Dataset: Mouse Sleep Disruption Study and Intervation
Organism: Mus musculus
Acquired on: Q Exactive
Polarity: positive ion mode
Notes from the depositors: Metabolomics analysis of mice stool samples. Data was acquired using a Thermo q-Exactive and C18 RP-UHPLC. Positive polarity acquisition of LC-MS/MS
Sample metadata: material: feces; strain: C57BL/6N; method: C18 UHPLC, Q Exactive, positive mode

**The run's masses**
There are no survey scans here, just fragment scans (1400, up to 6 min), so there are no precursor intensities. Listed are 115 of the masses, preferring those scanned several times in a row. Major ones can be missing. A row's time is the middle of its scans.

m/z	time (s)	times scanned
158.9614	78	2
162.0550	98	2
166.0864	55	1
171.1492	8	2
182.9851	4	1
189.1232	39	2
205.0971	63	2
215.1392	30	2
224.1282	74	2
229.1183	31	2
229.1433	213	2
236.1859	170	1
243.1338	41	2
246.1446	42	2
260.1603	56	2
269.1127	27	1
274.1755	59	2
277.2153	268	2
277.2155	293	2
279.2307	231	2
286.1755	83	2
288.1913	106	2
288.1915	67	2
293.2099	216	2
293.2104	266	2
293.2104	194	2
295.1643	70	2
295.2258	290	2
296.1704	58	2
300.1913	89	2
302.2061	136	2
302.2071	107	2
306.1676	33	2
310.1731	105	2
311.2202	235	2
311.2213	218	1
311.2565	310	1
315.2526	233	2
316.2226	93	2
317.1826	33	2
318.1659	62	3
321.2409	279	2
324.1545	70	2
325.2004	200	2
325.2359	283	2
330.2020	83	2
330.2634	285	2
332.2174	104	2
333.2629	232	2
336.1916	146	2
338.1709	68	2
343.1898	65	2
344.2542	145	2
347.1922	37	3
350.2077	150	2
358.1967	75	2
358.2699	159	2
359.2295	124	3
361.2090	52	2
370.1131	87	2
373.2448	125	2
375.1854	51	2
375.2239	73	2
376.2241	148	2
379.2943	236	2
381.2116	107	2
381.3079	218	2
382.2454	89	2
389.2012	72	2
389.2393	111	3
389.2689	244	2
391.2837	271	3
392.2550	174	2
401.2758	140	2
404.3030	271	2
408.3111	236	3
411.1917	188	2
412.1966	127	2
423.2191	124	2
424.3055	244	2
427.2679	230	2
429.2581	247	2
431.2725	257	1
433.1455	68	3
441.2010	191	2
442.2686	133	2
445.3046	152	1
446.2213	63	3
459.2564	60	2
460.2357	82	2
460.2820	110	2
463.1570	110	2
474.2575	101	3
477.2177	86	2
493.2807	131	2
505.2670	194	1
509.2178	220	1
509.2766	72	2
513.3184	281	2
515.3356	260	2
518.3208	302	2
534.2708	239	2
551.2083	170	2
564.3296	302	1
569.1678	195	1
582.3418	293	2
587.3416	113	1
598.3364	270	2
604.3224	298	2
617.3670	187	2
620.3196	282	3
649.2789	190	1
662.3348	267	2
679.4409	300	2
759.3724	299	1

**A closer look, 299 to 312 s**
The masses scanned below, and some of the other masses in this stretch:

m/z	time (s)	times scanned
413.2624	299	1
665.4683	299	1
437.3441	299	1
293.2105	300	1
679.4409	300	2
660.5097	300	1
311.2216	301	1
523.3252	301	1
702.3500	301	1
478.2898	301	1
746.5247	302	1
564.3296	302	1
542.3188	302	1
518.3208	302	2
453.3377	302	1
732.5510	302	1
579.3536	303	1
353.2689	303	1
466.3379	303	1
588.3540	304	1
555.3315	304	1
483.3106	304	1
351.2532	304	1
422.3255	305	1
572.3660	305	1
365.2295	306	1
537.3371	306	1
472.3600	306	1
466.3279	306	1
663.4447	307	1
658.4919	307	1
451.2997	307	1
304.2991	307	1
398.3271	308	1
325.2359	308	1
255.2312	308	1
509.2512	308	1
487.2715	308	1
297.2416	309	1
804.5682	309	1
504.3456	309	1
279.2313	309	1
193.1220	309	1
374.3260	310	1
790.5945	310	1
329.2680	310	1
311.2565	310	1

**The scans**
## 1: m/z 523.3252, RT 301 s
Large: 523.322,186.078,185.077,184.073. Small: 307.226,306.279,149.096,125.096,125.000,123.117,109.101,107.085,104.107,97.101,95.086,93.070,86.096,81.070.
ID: Fragments with one fitting formula: 123.117 C9H15+, 109.101 C8H13+, 104.107 C5H14NO+, 97.101 C7H13+, 95.086 C7H11+, 86.096 C5H12N+, 81.070 C6H9+. Formula: undetermined. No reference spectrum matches.

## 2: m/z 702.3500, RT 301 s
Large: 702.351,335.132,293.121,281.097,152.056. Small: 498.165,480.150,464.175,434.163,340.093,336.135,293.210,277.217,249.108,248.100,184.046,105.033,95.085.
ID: Likely formula C33H53N5O8S ([M+Na]+, ion C33H53N5NaO8S+).
Peak formulas, by exact mass: 95.085 C7H11+; 105.033 C7H5O+; 249.108 C9H17N2O6+; 277.217 C18H29O2+; 480.150 C18H27N5NaO7S+; 702.351 C33H53N5NaO8S+ precursor

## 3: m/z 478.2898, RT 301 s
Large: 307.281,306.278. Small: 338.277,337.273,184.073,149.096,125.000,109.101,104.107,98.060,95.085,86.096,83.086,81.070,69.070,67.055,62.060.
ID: Tentatively GP-NAE 18:2, CCCCCC=CCC=CCCCCCCCC(=O)NCCOP(=O)(O)OCC(O)CO or a related isomer (C23H44NO7P, [M+H]+). Class: Glycerophospholipids.
Peak formulas, by exact mass: 62.060 C2H8NO+; 81.070 C6H9+; 95.085 C7H11+; 104.107 C5H14NO+; 306.278 C20H36NO+; 337.273 C21H37O3+

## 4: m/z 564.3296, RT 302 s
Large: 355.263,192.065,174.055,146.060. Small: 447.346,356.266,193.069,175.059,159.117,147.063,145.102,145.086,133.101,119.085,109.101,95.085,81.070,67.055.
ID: Tentative composition C34H46NO6+.
Peak formulas, by exact mass: 67.055 C5H7+; 81.070 C6H9+; 95.085 C7H11+; 109.101 C8H13+; 119.085 C9H11+; 133.101 C10H13+; 145.086 C7H13O3+; 145.102 C11H13+; 146.060 C9H8NO+; 159.117 C12H15+; 174.055 C10H8NO2+; 192.065 C10H10NO3+; 355.263 C24H35O2+

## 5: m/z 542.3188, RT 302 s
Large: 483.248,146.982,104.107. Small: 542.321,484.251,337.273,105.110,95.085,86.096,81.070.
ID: Likely formula C26H50NO7P ([M+Na]+, ion C26H50NNaO7P+).
Peak formulas, by exact mass: 86.096 C5H12N+; 104.107 C5H14NO+; 146.982 C2H5NaO4P+; 483.248 C23H41NaO7P+ (loss of C3H9N); 542.321 C26H50NNaO7P+ precursor

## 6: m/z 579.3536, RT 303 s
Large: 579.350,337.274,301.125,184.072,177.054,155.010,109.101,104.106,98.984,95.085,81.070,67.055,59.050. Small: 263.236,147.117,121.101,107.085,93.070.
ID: Fragments with one fitting formula: 147.117 C11H15+, 121.101 C9H13+, 109.101 C8H13+, 107.085 C8H11+, 104.106 C5H14NO+, 95.085 C7H11+, 93.070 C7H9+, 81.070 C6H9+, 67.055 C5H7+, 59.050 C3H7O+. Formula: undetermined. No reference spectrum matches.

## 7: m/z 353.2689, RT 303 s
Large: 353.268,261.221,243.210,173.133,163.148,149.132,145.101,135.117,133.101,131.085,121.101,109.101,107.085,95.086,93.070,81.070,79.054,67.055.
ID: A weak lead: MG 18:3, C21H36O4, [M+H]+.
Peak formulas, by exact mass: 67.055 C5H7+; 79.054 C6H7+; 81.070 C6H9+; 93.070 C7H9+; 95.086 C7H11+; 107.085 C8H11+; 109.101 C8H13+; 121.101 C9H13+; 131.085 C10H11+; 133.101 C10H13+; 135.117 C10H15+; 145.101 C11H13+; 149.132 C11H17+; 163.148 C12H19+; 173.133 C13H17+; 243.210 C18H27+; 261.221 C18H29O+ (loss of C3H8O3); 353.268 C21H37O4+ precursor

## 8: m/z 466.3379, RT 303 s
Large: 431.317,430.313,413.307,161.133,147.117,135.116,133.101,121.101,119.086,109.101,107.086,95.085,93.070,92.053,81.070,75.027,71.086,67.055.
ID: Likely formula C27H47NO3S ([M+H]+, ion C27H48NO3S+).
Peak formulas, by exact mass: 67.055 C5H7+; 71.086 C5H11+; 75.027 C3H7S+; 81.070 C6H9+; 92.053 C3H10NS+; 93.070 C7H9+; 95.085 C7H11+; 107.086 C8H11+; 109.101 C8H13+; 119.086 C9H11+; 121.101 C9H13+; 133.101 C10H13+; 135.116 C10H15+; 147.117 C11H15+; 161.133 C12H17+; 413.307 C24H45O3S+ (loss of C3H3N); 430.313 C27H44NOS+ (loss of 2 H2O)
Possible structures for C27H47NO3S [M+H]+ (probability): CSCCNC(=O)CCC(C)C1CCC2C3CCC4CC(O)CCC4(C)C3CC(O)C12C 0.16; CSCCNC(=O)CCC(C)C1CCC2C3C(O)CC4CC(O)CCC4(C)C3CCC12C 0.11; CSCCNC(=O)CCC(C)C1CCC2C3CC(O)C4CC(O)CCC4(C)C3CCC12C (in silico) 0.03; something else 0.70

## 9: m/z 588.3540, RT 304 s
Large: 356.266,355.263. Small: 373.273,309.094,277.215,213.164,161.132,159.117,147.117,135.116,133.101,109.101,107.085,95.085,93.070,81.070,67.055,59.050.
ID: Fragments with one fitting formula: 161.132 C12H17+, 159.117 C12H15+, 147.117 C11H15+, 135.116 C10H15+, 133.101 C10H13+, 109.101 C8H13+, 107.085 C8H11+, 95.085 C7H11+, 93.070 C7H9+, 81.070 C6H9+, 67.055 C5H7+, 59.050 C3H7O+. Formula: undetermined. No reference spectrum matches.

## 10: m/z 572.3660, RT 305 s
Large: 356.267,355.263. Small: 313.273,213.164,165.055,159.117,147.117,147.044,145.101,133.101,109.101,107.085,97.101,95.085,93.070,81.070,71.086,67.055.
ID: Fragments with one fitting formula: 159.117 C12H15+, 147.117 C11H15+, 145.101 C11H13+, 133.101 C10H13+, 109.101 C8H13+, 107.085 C8H11+, 97.101 C7H13+, 95.085 C7H11+, 93.070 C7H9+, 81.070 C6H9+, 71.086 C5H11+, 67.055 C5H7+. Ranked ion formulas (unconfirmed): C28H56NNaO7P+ 0.10. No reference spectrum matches.

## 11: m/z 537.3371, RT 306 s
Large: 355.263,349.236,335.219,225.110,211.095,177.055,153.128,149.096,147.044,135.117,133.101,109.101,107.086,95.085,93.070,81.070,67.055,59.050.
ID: Fragments with one fitting formula: 135.117 C10H15+, 133.101 C10H13+, 109.101 C8H13+, 107.086 C8H11+, 95.085 C7H11+, 93.070 C7H9+, 81.070 C6H9+, 67.055 C5H7+, 59.050 C3H7O+. Ranked ion formulas (unconfirmed): C28H50NaO8+ 0.10. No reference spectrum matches.

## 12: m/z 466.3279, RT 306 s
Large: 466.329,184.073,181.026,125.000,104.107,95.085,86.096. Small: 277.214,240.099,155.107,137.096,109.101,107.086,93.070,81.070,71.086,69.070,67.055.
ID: A weak lead: LPC O-15:1, C23H48NO6P, [M+H]+.
Peak formulas, by exact mass: 67.055 C5H7+; 69.070 C5H9+; 71.086 C5H11+; 81.070 C6H9+; 86.096 C5H12N+; 93.070 C7H9+; 95.085 C7H11+; 104.107 C5H14NO+; 107.086 C8H11+; 109.101 C8H13+; 125.000 C2H6O4P+; 137.096 C9H13O+; 155.107 C9H15O2+; 181.026 C5H10O5P+; 184.073 C5H15NO4P+; 240.099 C8H19NO5P+; 466.329 C23H49NO6P+ precursor

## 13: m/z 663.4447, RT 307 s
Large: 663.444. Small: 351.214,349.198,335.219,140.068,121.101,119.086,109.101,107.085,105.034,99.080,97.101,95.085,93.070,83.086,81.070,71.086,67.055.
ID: Tentative composition C38H63O9+.
Peak formulas, by exact mass: 67.055 C5H7+; 71.086 C5H11+; 81.070 C6H9+; 83.086 C6H11+; 93.070 C7H9+; 95.085 C7H11+; 97.101 C7H13+; 99.080 C6H11O+; 105.034 C7H5O+; 107.085 C8H11+; 109.101 C8H13+; 119.086 C9H11+; 121.101 C9H13+; 335.219 C20H31O4+; 351.214 C20H31O5+; 663.444 C38H63O9+ precursor

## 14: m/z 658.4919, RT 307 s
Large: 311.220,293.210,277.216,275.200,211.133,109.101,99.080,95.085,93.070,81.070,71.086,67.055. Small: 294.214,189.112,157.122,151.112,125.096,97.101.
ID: Fragments with one fitting formula: 109.101 C8H13+, 97.101 C7H13+, 95.085 C7H11+, 93.070 C7H9+, 81.070 C6H9+, 71.086 C5H11+, 67.055 C5H7+. Formula: undetermined. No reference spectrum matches.

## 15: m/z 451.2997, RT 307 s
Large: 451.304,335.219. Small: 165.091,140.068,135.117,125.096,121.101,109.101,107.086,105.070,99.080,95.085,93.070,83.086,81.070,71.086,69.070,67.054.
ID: Fragments with one fitting formula: 135.117 C10H15+, 121.101 C9H13+, 109.101 C8H13+, 107.086 C8H11+, 105.070 C8H9+, 95.085 C7H11+, 93.070 C7H9+, 83.086 C6H11+, 81.070 C6H9+, 71.086 C5H11+, 69.070 C5H9+, 67.054 C5H7+. Formula: undetermined. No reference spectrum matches.

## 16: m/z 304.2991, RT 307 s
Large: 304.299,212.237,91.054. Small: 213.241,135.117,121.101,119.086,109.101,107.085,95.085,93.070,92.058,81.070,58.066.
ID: [M]+ of C21H38N; probably Benzododecinium, CCCCCCCCCCCC[N+](C)(C)Cc1ccccc1 or a near isomer. Class: Benzene and substituted derivatives.
Peak formulas, by exact mass: 58.066 C3H8N+; 91.054 C7H7+; 93.070 C7H9+; 109.101 C8H13+; 135.117 C10H15+; 212.237 C14H30N+ (loss of C7H8); 304.299 C21H38N+ precursor

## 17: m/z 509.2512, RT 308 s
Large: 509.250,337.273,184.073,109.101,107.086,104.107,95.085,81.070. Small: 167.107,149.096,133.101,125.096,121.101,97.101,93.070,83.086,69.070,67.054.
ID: Fragments with one fitting formula: 133.101 C10H13+, 121.101 C9H13+, 109.101 C8H13+, 107.086 C8H11+, 104.107 C5H14NO+, 97.101 C7H13+, 95.085 C7H11+, 93.070 C7H9+, 83.086 C6H11+, 81.070 C6H9+, 69.070 C5H9+, 67.054 C5H7+. Formula: undetermined. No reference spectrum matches.

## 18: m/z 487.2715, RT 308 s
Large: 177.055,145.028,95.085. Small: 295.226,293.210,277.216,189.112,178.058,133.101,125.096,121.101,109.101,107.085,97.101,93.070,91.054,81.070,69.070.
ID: Tentative composition C28H39O7+.
Peak formulas, by exact mass: 69.070 C5H9+; 81.070 C6H9+; 91.054 C7H7+; 93.070 C7H9+; 95.085 C7H11+; 97.101 C7H13+; 107.085 C8H11+; 109.101 C8H13+; 121.101 C9H13+; 125.096 C8H13O+; 133.101 C10H13+; 145.028 C9H5O2+; 177.055 C10H9O3+; 189.112 C9H17O4+; 277.216 C18H29O2+; 293.210 C18H29O3+; 295.226 C18H31O3+

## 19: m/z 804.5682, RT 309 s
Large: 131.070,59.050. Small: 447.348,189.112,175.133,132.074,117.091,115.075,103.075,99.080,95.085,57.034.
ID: Tentative composition C39H82NO15+.
Peak formulas, by exact mass: 59.050 C3H7O+; 103.075 C5H11O2+; 117.091 C6H13O2+; 131.070 C6H11O3+; 175.133 C9H19O3+; 189.112 C9H17O4+
Possible structures for C39H78O15 [M+NH4]+ (probability): CC(O)COC(C)COC(C)COC(C)COC(C)COC(C)COC(C)COC(C)COC(C)COC(C)COC(C)COC(C)COC(C)C(=O)O (in silico) 0.11; CC(O)COC(C)COC(C)COC(C)COC(C)COC(C)COC(C)COC(C)COC(C)COC(C)COC(C)COC(C)COCCC(=O)O 0.06; something else 0.83

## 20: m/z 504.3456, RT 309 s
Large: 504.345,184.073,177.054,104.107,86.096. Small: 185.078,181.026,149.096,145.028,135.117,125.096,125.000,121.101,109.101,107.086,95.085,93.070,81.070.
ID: Likely formula C26H50NO6P ([M+H]+, ion C26H51NO6P+).
Peak formulas, by exact mass: 81.070 C6H9+; 86.096 C5H12N+; 93.070 C7H9+; 95.085 C7H11+; 104.107 C5H14NO+; 107.086 C8H11+; 109.101 C8H13+; 121.101 C9H13+; 125.000 C2H6O4P+; 125.096 C8H13O+; 135.117 C10H15+; 145.028 C9H5O2+; 149.096 C10H13O+; 177.054 C10H9O3+; 181.026 C5H10O5P+; 184.073 C5H15NO4P+; 504.345 C26H51NO6P+ precursor

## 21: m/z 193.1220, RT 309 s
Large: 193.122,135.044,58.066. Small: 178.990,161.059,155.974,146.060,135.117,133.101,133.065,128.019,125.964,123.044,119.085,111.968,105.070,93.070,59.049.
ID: Likely formula C12H16O2 ([M+H]+, ion C12H17O2+).
Peak formulas, by exact mass: 59.049 C3H7O+; 93.070 C7H9+; 105.070 C8H9+ (loss of C4H8O2); 119.085 C9H11+ (loss of C3H6O2); 123.044 C7H7O2+ (loss of C5H10); 133.065 C9H9O+ (loss of C3H8O); 133.101 C10H13+ (loss of C2H4O2); 135.044 C8H7O2+ (loss of C4H10); 135.117 C10H15+ (loss of C2H2O2); 193.122 C12H17O2+ precursor
Possible structures for C12H16O2 [M+H]+ (probability): Benzyl isovalerate, CC(C)CC(=O)OCc1ccccc1 0.25; Dimethylbenzylcarbinyl acetate, CC(=O)OC(C)(C)Cc1ccccc1 0.13; CC=CC=C1C=C(CCCC)C(=O)O1 (in silico) 0.03; something else 0.59

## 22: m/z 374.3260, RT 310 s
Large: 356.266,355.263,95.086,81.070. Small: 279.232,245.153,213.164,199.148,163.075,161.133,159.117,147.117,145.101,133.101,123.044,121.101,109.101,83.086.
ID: Tentative composition C21H44NO4+. A better scan would help confirm this.
Peak formulas, by exact mass: 81.070 C6H9+; 83.086 C6H11+; 95.086 C7H11+; 109.101 C8H13+; 121.101 C9H13+; 123.044 C7H7O2+; 133.101 C10H13+; 145.101 C11H13+; 147.117 C11H15+; 159.117 C12H15+; 161.133 C12H17+; 199.148 C15H19+; 279.232 C18H31O2+

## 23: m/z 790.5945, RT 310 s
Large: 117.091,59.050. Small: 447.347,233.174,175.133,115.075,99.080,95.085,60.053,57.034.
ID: [M+NH4]+ of C39H80O14, probably CC(O)COC(C)COC(C)COC(C)COC(C)COC(C)COC(C)COC(C)COC(C)COC(C)COC(C)COC(C)COC(C)CO. Class: Organooxygen compounds.
Peak formulas, by exact mass: 57.034 C3H5O+; 59.050 C3H7O+; 115.075 C6H11O2+; 117.091 C6H13O2+; 175.133 C9H19O3+; 233.174 C12H25O4+
Possible structures for C39H80O14 [M+NH4]+ (probability): CC(O)COC(C)COC(C)COC(C)COC(C)COC(C)COC(C)COC(C)COC(C)COC(C)COC(C)COC(C)COC(C)CO 0.77; something else 0.23

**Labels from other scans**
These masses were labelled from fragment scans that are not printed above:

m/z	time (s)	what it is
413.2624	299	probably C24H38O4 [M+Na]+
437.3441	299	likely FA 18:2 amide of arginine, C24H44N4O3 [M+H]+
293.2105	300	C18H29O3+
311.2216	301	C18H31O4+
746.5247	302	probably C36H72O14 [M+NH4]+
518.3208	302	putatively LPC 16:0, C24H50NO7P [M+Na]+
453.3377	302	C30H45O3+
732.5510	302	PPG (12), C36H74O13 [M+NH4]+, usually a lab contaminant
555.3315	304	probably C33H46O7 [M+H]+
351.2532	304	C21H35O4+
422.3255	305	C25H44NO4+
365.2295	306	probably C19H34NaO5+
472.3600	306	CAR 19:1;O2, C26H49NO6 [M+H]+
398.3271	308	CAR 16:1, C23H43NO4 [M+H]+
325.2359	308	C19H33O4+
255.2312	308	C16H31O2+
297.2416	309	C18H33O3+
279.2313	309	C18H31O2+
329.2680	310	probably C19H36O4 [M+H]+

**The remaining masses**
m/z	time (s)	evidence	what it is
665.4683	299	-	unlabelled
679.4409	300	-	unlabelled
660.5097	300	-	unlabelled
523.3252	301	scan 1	unlabelled
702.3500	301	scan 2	probably C33H53N5O8S [M+Na]+
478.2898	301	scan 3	tentatively GP-NAE 18:2 or an isomer, C23H44NO7P [M+H]+
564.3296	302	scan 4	tentatively C34H46NO6+
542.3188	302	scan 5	probably C26H50NO7P [M+Na]+
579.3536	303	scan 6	unlabelled
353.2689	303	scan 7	tentatively MG 18:3, C21H36O4 [M+H]+
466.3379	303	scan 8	probably C27H47NO3S [M+H]+
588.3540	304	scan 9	unlabelled
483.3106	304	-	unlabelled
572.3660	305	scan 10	unlabelled
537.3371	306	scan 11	unlabelled
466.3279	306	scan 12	tentatively LPC O-15:1, C23H48NO6P [M+H]+
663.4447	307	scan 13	tentatively C38H63O9+
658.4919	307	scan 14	unlabelled
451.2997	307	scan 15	unlabelled
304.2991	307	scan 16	likely Benzododecinium or an isomer, C21H38N [M]+, usually a lab contaminant
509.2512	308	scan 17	unlabelled
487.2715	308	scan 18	tentatively C28H39O7+
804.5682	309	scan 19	tentatively C39H82NO15+
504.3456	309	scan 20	probably C26H50NO6P [M+H]+
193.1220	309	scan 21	probably C12H16O2 [M+H]+
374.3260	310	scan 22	tentatively C21H44NO4+
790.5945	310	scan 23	likely CC(O)COC(C)COC(C)COC(C)COC(C)COC(C)COC(C)COC(C)COC(C)COC(C)COC(C)COC(C)COC(C)CO, C39H80O14 [M+NH4]+, usually a lab contaminant
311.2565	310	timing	probably [M+H-H2O]+ of the molecule that gives 329.2680 (C19H36O4)

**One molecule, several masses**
- At 310 s, 2 masses probably come from one molecule, C19H36O4: 329.2680 [M+H]+ and 311.2565 [M+H-H2O]+.